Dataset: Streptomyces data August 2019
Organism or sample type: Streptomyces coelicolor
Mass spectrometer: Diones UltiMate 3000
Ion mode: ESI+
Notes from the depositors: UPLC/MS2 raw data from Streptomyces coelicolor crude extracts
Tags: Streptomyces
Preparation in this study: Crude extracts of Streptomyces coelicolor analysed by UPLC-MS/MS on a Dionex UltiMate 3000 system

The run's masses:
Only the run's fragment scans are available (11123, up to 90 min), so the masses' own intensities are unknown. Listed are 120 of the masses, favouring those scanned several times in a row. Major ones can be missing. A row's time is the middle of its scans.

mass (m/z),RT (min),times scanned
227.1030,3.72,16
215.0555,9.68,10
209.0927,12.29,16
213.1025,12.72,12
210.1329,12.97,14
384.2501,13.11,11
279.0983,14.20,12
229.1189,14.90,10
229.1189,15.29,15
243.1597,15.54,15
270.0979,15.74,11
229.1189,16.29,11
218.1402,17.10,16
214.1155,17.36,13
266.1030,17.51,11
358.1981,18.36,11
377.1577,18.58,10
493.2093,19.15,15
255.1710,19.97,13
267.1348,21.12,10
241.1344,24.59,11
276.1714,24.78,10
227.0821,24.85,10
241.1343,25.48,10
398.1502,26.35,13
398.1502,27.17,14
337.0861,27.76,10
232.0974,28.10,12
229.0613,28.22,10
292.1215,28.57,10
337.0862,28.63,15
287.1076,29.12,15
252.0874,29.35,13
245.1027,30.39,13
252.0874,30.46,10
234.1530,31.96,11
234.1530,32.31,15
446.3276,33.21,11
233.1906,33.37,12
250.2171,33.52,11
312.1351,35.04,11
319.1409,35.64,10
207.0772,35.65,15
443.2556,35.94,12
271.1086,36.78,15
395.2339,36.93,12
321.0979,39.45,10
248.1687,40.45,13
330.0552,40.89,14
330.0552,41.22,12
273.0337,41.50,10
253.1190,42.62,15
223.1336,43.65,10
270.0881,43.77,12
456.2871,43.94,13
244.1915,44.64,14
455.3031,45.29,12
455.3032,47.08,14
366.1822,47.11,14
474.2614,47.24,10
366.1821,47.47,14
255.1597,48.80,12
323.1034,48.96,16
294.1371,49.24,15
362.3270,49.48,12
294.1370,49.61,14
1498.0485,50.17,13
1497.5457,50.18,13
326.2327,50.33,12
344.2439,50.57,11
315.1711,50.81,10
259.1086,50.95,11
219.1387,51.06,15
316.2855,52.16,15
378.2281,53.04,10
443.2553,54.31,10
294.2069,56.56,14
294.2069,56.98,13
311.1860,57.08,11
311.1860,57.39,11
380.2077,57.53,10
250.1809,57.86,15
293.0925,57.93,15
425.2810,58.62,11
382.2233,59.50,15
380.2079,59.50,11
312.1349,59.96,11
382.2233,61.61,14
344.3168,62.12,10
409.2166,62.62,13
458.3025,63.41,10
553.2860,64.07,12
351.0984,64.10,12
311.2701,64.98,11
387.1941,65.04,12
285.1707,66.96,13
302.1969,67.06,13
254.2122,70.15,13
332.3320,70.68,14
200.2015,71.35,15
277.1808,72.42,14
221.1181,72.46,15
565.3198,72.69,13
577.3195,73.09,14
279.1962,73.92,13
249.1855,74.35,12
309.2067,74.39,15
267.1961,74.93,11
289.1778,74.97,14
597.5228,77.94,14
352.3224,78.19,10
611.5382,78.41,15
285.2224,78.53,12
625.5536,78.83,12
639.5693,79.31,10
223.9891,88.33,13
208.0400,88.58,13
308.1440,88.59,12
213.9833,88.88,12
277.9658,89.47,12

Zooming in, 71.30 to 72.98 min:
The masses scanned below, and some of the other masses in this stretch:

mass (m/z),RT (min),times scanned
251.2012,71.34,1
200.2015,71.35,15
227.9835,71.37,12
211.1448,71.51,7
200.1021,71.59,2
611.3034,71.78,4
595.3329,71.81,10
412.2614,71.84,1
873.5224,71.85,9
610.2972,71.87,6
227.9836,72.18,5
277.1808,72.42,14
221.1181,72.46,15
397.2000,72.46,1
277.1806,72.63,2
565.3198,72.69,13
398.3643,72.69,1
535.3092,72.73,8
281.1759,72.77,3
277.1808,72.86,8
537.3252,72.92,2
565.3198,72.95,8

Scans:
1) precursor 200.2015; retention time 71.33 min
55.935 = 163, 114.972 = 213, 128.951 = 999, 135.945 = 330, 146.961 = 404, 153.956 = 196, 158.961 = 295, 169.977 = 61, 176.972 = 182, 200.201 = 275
Tentative composition C12H26NO+. Much of the strong signal is not assigned to this ion.

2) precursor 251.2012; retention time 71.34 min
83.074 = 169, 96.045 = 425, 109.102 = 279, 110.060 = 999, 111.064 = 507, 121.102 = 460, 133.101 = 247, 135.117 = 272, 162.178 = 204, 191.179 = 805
Tentative composition C16H27O2+.

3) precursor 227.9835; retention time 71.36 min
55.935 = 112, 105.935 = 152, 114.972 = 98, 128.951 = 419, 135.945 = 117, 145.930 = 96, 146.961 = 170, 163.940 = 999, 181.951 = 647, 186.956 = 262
Likely inorganic or metal-containing ion. (p = 0.80)

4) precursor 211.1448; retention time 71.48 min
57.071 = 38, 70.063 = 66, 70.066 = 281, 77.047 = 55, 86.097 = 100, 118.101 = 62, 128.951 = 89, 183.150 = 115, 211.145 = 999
Likely formula C11H18N2O2 ([M+H]+, ion C11H19N2O2+). (p = 0.93). Likely class: Carboxylic acids and derivatives.
Structure candidates for C11H18N2O2 [M+H]+, most likely first: Cyclo(proline-leucine), CC(C)CC1NC(=O)C2CCCN2C1=O: 0.38; none of these: 0.62
Assigned peaks: 57.071 C4H9+; 70.066 C4H8N+; 86.097 C5H12N+; 183.150 C10H19N2O+ (CO lost); 211.145 C11H19N2O2+ (precursor)

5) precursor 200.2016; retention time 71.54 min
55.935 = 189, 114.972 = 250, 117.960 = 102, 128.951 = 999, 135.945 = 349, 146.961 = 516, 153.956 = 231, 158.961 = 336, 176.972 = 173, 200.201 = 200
Tentative composition C12H26NO+. Much of the strong signal is not assigned to this ion.

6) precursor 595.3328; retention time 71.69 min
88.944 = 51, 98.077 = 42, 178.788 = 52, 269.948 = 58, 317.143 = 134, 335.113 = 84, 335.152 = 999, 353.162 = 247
Formula candidates: C33H47N4O4S+ 0.09.

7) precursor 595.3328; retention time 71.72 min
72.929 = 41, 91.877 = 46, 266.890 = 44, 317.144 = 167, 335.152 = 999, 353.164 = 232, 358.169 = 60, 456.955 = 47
Formula candidates: C33H47N4O4S+ 0.09.

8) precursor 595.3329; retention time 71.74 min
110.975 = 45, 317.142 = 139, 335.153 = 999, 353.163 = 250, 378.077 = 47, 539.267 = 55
Formula candidates: C32H51O8S+ 0.12.

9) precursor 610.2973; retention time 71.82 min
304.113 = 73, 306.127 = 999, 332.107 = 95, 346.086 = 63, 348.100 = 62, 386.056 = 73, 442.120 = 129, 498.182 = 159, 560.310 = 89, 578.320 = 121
Formula candidates: C41H40NO4+ 0.61. If right, neutral C41H39NO4, [M+H]+. If C41H40NO4+: fragment formulas: 332.107 C24H14NO+, 306.127 C23H16N+, 304.113 C23H14N+.

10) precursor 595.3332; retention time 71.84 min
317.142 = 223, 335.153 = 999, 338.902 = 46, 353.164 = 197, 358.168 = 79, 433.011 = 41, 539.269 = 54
Formula candidates: C33H47N4O4S+ 0.09.

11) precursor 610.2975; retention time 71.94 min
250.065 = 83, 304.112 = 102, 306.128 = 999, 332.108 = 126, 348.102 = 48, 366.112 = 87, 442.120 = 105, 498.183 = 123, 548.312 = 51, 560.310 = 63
Formula candidates: C41H40NO4+ 0.57. If right, neutral C41H39NO4, [M+H]+. If C41H40NO4+: fragment formulas: 366.112 C24H16NO3+, 348.102 C24H14NO2+, 332.108 C24H14NO+, 306.128 C23H16N+, 304.112 C23H14N+.

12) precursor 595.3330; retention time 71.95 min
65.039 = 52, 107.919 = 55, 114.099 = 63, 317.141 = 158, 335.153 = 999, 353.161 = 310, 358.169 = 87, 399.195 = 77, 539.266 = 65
Formula candidates: C33H47N4O4S+ 0.09. Fragments with one fitting formula: 65.039 C5H5+.

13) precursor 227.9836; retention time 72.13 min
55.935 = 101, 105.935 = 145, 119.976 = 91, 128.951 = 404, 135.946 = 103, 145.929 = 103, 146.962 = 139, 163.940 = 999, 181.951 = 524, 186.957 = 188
Likely inorganic or metal-containing ion. (p = 0.80)

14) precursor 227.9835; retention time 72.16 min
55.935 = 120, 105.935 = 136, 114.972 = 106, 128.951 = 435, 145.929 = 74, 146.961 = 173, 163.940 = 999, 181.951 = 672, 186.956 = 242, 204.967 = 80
Likely inorganic or metal-containing ion. (p = 0.80)

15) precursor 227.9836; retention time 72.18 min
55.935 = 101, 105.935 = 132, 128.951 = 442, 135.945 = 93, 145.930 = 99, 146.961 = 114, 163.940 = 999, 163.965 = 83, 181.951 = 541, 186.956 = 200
Likely inorganic or metal-containing ion. (p = 0.80)

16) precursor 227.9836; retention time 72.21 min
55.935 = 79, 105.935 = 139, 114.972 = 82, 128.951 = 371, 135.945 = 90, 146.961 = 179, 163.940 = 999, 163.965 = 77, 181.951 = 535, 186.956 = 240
Likely inorganic or metal-containing ion. (p = 0.80)

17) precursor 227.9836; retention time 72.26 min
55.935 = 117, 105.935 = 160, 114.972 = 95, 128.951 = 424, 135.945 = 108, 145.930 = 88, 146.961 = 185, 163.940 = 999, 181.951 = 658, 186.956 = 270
Likely inorganic or metal-containing ion. (p = 0.80)

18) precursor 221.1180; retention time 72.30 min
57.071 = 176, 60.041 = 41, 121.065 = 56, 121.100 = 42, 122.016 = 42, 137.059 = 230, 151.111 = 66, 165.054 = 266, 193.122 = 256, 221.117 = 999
The ion is C13H17O3+. (p = 1.00).
Assigned peaks: 57.071 C4H9+; 121.065 C8H9O+; 121.100 C9H13+; 137.059 C8H9O2+ (C5H8O lost); 151.111 C10H15O+ (C3H2O2 lost); 165.054 C9H9O3+ (C4H8 lost); 193.122 C12H17O2+ (CO lost); 221.117 C13H17O3+ (precursor)

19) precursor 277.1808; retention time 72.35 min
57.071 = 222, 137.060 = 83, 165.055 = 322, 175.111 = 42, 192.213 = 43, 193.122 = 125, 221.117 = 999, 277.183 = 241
Likely formula C17H24O3 ([M+H]+, ion C17H25O3+). (p = 0.79).
Assigned peaks: 57.071 C4H9+; 137.060 C8H9O2+; 165.055 C9H9O3+; 175.111 C12H15O+; 193.122 C12H17O2+ (C5H8O lost); 221.117 C13H17O3+ (C4H8 lost)

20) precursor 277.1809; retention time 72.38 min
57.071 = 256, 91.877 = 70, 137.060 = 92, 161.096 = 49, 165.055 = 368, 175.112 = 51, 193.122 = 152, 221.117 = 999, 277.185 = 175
Likely formula C17H24O3 ([M+H]+, ion C17H25O3+). (p = 0.79).
Assigned peaks: 57.071 C4H9+; 137.060 C8H9O2+; 161.096 C11H13O+; 165.055 C9H9O3+; 175.112 C12H15O+; 193.122 C12H17O2+ (C5H8O lost); 221.117 C13H17O3+ (C4H8 lost)

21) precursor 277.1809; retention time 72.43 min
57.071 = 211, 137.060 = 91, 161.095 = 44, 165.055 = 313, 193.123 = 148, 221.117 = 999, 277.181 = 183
Likely formula C17H24O3 ([M+H]+, ion C17H25O3+). (p = 0.79).
Assigned peaks: 57.071 C4H9+; 137.060 C8H9O2+; 161.095 C11H13O+; 165.055 C9H9O3+; 193.123 C12H17O2+ (C5H8O lost); 221.117 C13H17O3+ (C4H8 lost); 277.181 C17H25O3+ (precursor)

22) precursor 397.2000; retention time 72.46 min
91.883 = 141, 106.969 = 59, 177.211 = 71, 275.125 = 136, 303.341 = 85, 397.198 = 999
Likely formula C22H30O5 ([M+Na]+, ion C22H30NaO5+).

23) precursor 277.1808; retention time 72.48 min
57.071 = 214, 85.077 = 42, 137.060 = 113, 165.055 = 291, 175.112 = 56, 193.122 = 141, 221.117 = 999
Likely formula C17H24O3 ([M+H]+, ion C17H25O3+). (p = 0.79).
Assigned peaks: 57.071 C4H9+; 137.060 C8H9O2+; 165.055 C9H9O3+; 175.112 C12H15O+; 193.122 C12H17O2+ (C5H8O lost); 221.117 C13H17O3+ (C4H8 lost)

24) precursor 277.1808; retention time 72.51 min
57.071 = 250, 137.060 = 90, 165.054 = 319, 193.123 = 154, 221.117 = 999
Likely formula C17H24O3 ([M+H]+, ion C17H25O3+). (p = 0.80).
Assigned peaks: 57.071 C4H9+; 137.060 C8H9O2+; 165.054 C9H9O3+; 193.123 C12H17O2+ (C5H8O lost); 221.117 C13H17O3+ (C4H8 lost)

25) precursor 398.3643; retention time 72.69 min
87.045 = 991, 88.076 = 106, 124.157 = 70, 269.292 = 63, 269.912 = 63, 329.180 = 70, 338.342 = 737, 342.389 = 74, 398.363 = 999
Tentative composition C24H48NO3+. (p = 0.67).
Assigned peaks: 87.045 C4H7O2+; 88.076 C4H10NO+; 338.342 C22H44NO+ (C2H4O2 lost); 398.363 C24H48NO3+ (precursor)

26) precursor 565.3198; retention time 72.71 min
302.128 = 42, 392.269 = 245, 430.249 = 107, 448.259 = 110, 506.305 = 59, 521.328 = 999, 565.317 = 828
Formula candidates: C35H41N4O3+ 0.14.

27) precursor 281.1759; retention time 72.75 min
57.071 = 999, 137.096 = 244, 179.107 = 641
Likely formula C16H24O4 ([M+H]+, ion C16H25O4+). (p = 0.85).
Structure candidates for C16H24O4 [M+H]+, most likely first: CCC(C)C(=O)OC12CC3CC(C)(CC(C1)C(=O)O3)C2: 0.10; none of these: 0.90
Assigned peaks: 57.071 C4H9+; 137.096 C9H13O+; 179.107 C11H15O2+

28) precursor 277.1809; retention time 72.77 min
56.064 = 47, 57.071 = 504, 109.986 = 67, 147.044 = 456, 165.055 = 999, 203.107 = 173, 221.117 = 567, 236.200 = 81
[M+H]+ of C17H24O3, probably 3,5-Di-tert-butyl-4-hydroxycinnamic acid, (E)-, CC(C)(C)c1cc(C=CC(=O)O)cc(C(C)(C)C)c1O. (p = 0.71).
Structure candidates for C17H24O3 [M+H]+, most likely first: 3,5-Di-tert-butyl-4-hydroxycinnamic acid, (E)-, CC(C)(C)c1cc(C=CC(=O)O)cc(C(C)(C)C)c1O: 0.71; 6,8-ditert-butyl-2-hydroxy-2,3-dihydrochromen-4-one, CC(C)(C)c1cc2c(c(C(C)(C)C)c1)OC(O)CC2=O: 0.04; none of these: 0.25
Assigned peaks: 57.071 C4H9+; 147.044 C9H7O2+ coumaroyl acylium; 165.055 C9H9O3+; 203.107 C13H15O2+ (C4H10O lost); 221.117 C13H17O3+ (C4H8 lost)

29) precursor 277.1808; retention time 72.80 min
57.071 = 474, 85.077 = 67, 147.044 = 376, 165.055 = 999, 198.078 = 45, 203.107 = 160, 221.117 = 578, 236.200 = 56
[M+H]+ of C17H24O3, probably 3,5-Di-tert-butyl-4-hydroxycinnamic acid, (E)-, CC(C)(C)c1cc(C=CC(=O)O)cc(C(C)(C)C)c1O. (p = 0.71). Likely class: Cinnamic acids and derivatives.
Structure candidates for C17H24O3 [M+H]+, most likely first: 3,5-Di-tert-butyl-4-hydroxycinnamic acid, (E)-, CC(C)(C)c1cc(C=CC(=O)O)cc(C(C)(C)C)c1O: 0.71; 6,8-ditert-butyl-2-hydroxy-2,3-dihydrochromen-4-one, CC(C)(C)c1cc2c(c(C(C)(C)C)c1)OC(O)CC2=O: 0.04; none of these: 0.25
Assigned peaks: 57.071 C4H9+; 147.044 C9H7O2+ coumaroyl acylium; 165.055 C9H9O3+; 203.107 C13H15O2+ (C4H10O lost); 221.117 C13H17O3+ (C4H8 lost)

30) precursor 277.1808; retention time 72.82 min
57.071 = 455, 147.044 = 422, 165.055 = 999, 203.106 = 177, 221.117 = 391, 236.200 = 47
[M+H]+ of C17H24O3, probably 3,5-Di-tert-butyl-4-hydroxycinnamic acid, (E)-, CC(C)(C)c1cc(C=CC(=O)O)cc(C(C)(C)C)c1O. (p = 0.71). Likely class: Cinnamic acids and derivatives.
Structure candidates for C17H24O3 [M+H]+, most likely first: 3,5-Di-tert-butyl-4-hydroxycinnamic acid, (E)-, CC(C)(C)c1cc(C=CC(=O)O)cc(C(C)(C)C)c1O: 0.71; 6,8-ditert-butyl-2-hydroxy-2,3-dihydrochromen-4-one, CC(C)(C)c1cc2c(c(C(C)(C)C)c1)OC(O)CC2=O: 0.04; none of these: 0.25
Assigned peaks: 57.071 C4H9+; 147.044 C9H7O2+ coumaroyl acylium; 165.055 C9H9O3+; 203.106 C13H15O2+ (C4H10O lost); 221.117 C13H17O3+ (C4H8 lost)

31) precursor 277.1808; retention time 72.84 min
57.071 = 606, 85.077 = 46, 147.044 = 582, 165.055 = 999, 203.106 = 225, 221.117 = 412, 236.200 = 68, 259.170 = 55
[M+H]+ of C17H24O3, probably 3,5-Di-tert-butyl-4-hydroxycinnamic acid, (E)-, CC(C)(C)c1cc(C=CC(=O)O)cc(C(C)(C)C)c1O. (p = 0.71).
Structure candidates for C17H24O3 [M+H]+, most likely first: 3,5-Di-tert-butyl-4-hydroxycinnamic acid, (E)-, CC(C)(C)c1cc(C=CC(=O)O)cc(C(C)(C)C)c1O: 0.71; 6,8-ditert-butyl-2-hydroxy-2,3-dihydrochromen-4-one, CC(C)(C)c1cc2c(c(C(C)(C)C)c1)OC(O)CC2=O: 0.04; none of these: 0.25
Assigned peaks: 57.071 C4H9+; 147.044 C9H7O2+ coumaroyl acylium; 165.055 C9H9O3+; 203.106 C13H15O2+ (C4H10O lost); 221.117 C13H17O3+ (C4H8 lost); 259.170 C17H23O2+ (H2O lost)

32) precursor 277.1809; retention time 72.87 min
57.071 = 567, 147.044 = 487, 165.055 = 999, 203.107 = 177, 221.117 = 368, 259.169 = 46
[M+H]+ of C17H24O3, probably 3,5-Di-tert-butyl-4-hydroxycinnamic acid, (E)-, CC(C)(C)c1cc(C=CC(=O)O)cc(C(C)(C)C)c1O. (p = 0.71). Likely class: Cinnamic acids and derivatives.
Structure candidates for C17H24O3 [M+H]+, most likely first: 3,5-Di-tert-butyl-4-hydroxycinnamic acid, (E)-, CC(C)(C)c1cc(C=CC(=O)O)cc(C(C)(C)C)c1O: 0.71; 6,8-ditert-butyl-2-hydroxy-2,3-dihydrochromen-4-one, CC(C)(C)c1cc2c(c(C(C)(C)C)c1)OC(O)CC2=O: 0.04; none of these: 0.25
Assigned peaks: 57.071 C4H9+; 147.044 C9H7O2+ coumaroyl acylium; 165.055 C9H9O3+; 203.107 C13H15O2+ (C4H10O lost); 221.117 C13H17O3+ (C4H8 lost); 259.169 C17H23O2+ (H2O lost)

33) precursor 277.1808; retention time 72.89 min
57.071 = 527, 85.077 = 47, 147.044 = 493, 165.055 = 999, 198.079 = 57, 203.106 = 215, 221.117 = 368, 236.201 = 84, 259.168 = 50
[M+H]+ of C17H24O3, probably 3,5-Di-tert-butyl-4-hydroxycinnamic acid, (E)-, CC(C)(C)c1cc(C=CC(=O)O)cc(C(C)(C)C)c1O. (p = 0.71). Likely class: Cinnamic acids and derivatives.
Structure candidates for C17H24O3 [M+H]+, most likely first: 3,5-Di-tert-butyl-4-hydroxycinnamic acid, (E)-, CC(C)(C)c1cc(C=CC(=O)O)cc(C(C)(C)C)c1O: 0.71; 6,8-ditert-butyl-2-hydroxy-2,3-dihydrochromen-4-one, CC(C)(C)c1cc2c(c(C(C)(C)C)c1)OC(O)CC2=O: 0.04; none of these: 0.25
Assigned peaks: 57.071 C4H9+; 147.044 C9H7O2+ coumaroyl acylium; 165.055 C9H9O3+; 203.106 C13H15O2+ (C4H10O lost); 221.117 C13H17O3+ (C4H8 lost)

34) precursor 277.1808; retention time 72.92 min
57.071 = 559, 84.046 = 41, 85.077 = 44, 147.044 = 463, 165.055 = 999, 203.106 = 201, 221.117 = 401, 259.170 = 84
[M+H]+ of C17H24O3, probably 3,5-Di-tert-butyl-4-hydroxycinnamic acid, (E)-, CC(C)(C)c1cc(C=CC(=O)O)cc(C(C)(C)C)c1O. (p = 0.71). Likely class: Cinnamic acids and derivatives.
Structure candidates for C17H24O3 [M+H]+, most likely first: 3,5-Di-tert-butyl-4-hydroxycinnamic acid, (E)-, CC(C)(C)c1cc(C=CC(=O)O)cc(C(C)(C)C)c1O: 0.71; 6,8-ditert-butyl-2-hydroxy-2,3-dihydrochromen-4-one, CC(C)(C)c1cc2c(c(C(C)(C)C)c1)OC(O)CC2=O: 0.04; none of these: 0.25
Assigned peaks: 57.071 C4H9+; 147.044 C9H7O2+ coumaroyl acylium; 165.055 C9H9O3+; 203.106 C13H15O2+ (C4H10O lost); 221.117 C13H17O3+ (C4H8 lost); 259.170 C17H23O2+ (H2O lost)

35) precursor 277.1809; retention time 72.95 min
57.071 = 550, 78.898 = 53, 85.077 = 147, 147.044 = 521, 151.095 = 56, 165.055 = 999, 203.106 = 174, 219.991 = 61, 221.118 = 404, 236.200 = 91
Tentatively 3,5-Di-tert-butyl-4-hydroxycinnamic acid, (E)-, CC(C)(C)c1cc(C=CC(=O)O)cc(C(C)(C)C)c1O (C17H24O3, [M+H]+). A better scan would help confirm this. (p = 0.58).
Structure candidates for C17H24O3 [M+H]+, most likely first: 3,5-Di-tert-butyl-4-hydroxycinnamic acid, (E)-, CC(C)(C)c1cc(C=CC(=O)O)cc(C(C)(C)C)c1O: 0.58; none of these: 0.42
Assigned peaks: 57.071 C4H9+; 147.044 C9H7O2+; 165.055 C9H9O3+; 203.106 C13H15O2+ (C4H10O lost); 221.118 C13H17O3+ (C4H8 lost)

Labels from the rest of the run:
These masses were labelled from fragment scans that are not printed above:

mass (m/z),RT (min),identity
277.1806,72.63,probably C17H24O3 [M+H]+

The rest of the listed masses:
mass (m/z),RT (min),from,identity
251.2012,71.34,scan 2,tentatively C16H27O2+
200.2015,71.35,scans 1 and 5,tentatively C12H26NO+ (the spectrum may be mixed)
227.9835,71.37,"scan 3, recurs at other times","probably an inorganic or metal-containing ion (perhaps background, or a peak's tail)"
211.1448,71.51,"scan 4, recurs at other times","probably C11H18N2O2 [M+H]+ (perhaps background, or a peak's tail)"
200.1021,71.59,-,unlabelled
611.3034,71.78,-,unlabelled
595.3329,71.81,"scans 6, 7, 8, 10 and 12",unlabelled
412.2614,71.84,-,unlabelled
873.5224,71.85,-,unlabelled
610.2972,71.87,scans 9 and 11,unlabelled
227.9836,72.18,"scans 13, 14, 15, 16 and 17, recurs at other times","probably an inorganic or metal-containing ion (perhaps background, or a peak's tail)"
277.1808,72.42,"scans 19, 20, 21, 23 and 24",probably C17H24O3 [M+H]+
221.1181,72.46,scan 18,C13H17O3+
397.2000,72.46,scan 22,probably C22H30O5 [M+Na]+
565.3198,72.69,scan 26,unlabelled
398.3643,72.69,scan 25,tentatively C24H48NO3+
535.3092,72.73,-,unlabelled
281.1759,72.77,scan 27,probably C16H24O4 [M+H]+
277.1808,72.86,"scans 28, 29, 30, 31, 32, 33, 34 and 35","likely 3,5-Di-tert-butyl-4-hydroxycinnamic acid, (E)-, C17H24O3 [M+H]+, usually a lab contaminant"
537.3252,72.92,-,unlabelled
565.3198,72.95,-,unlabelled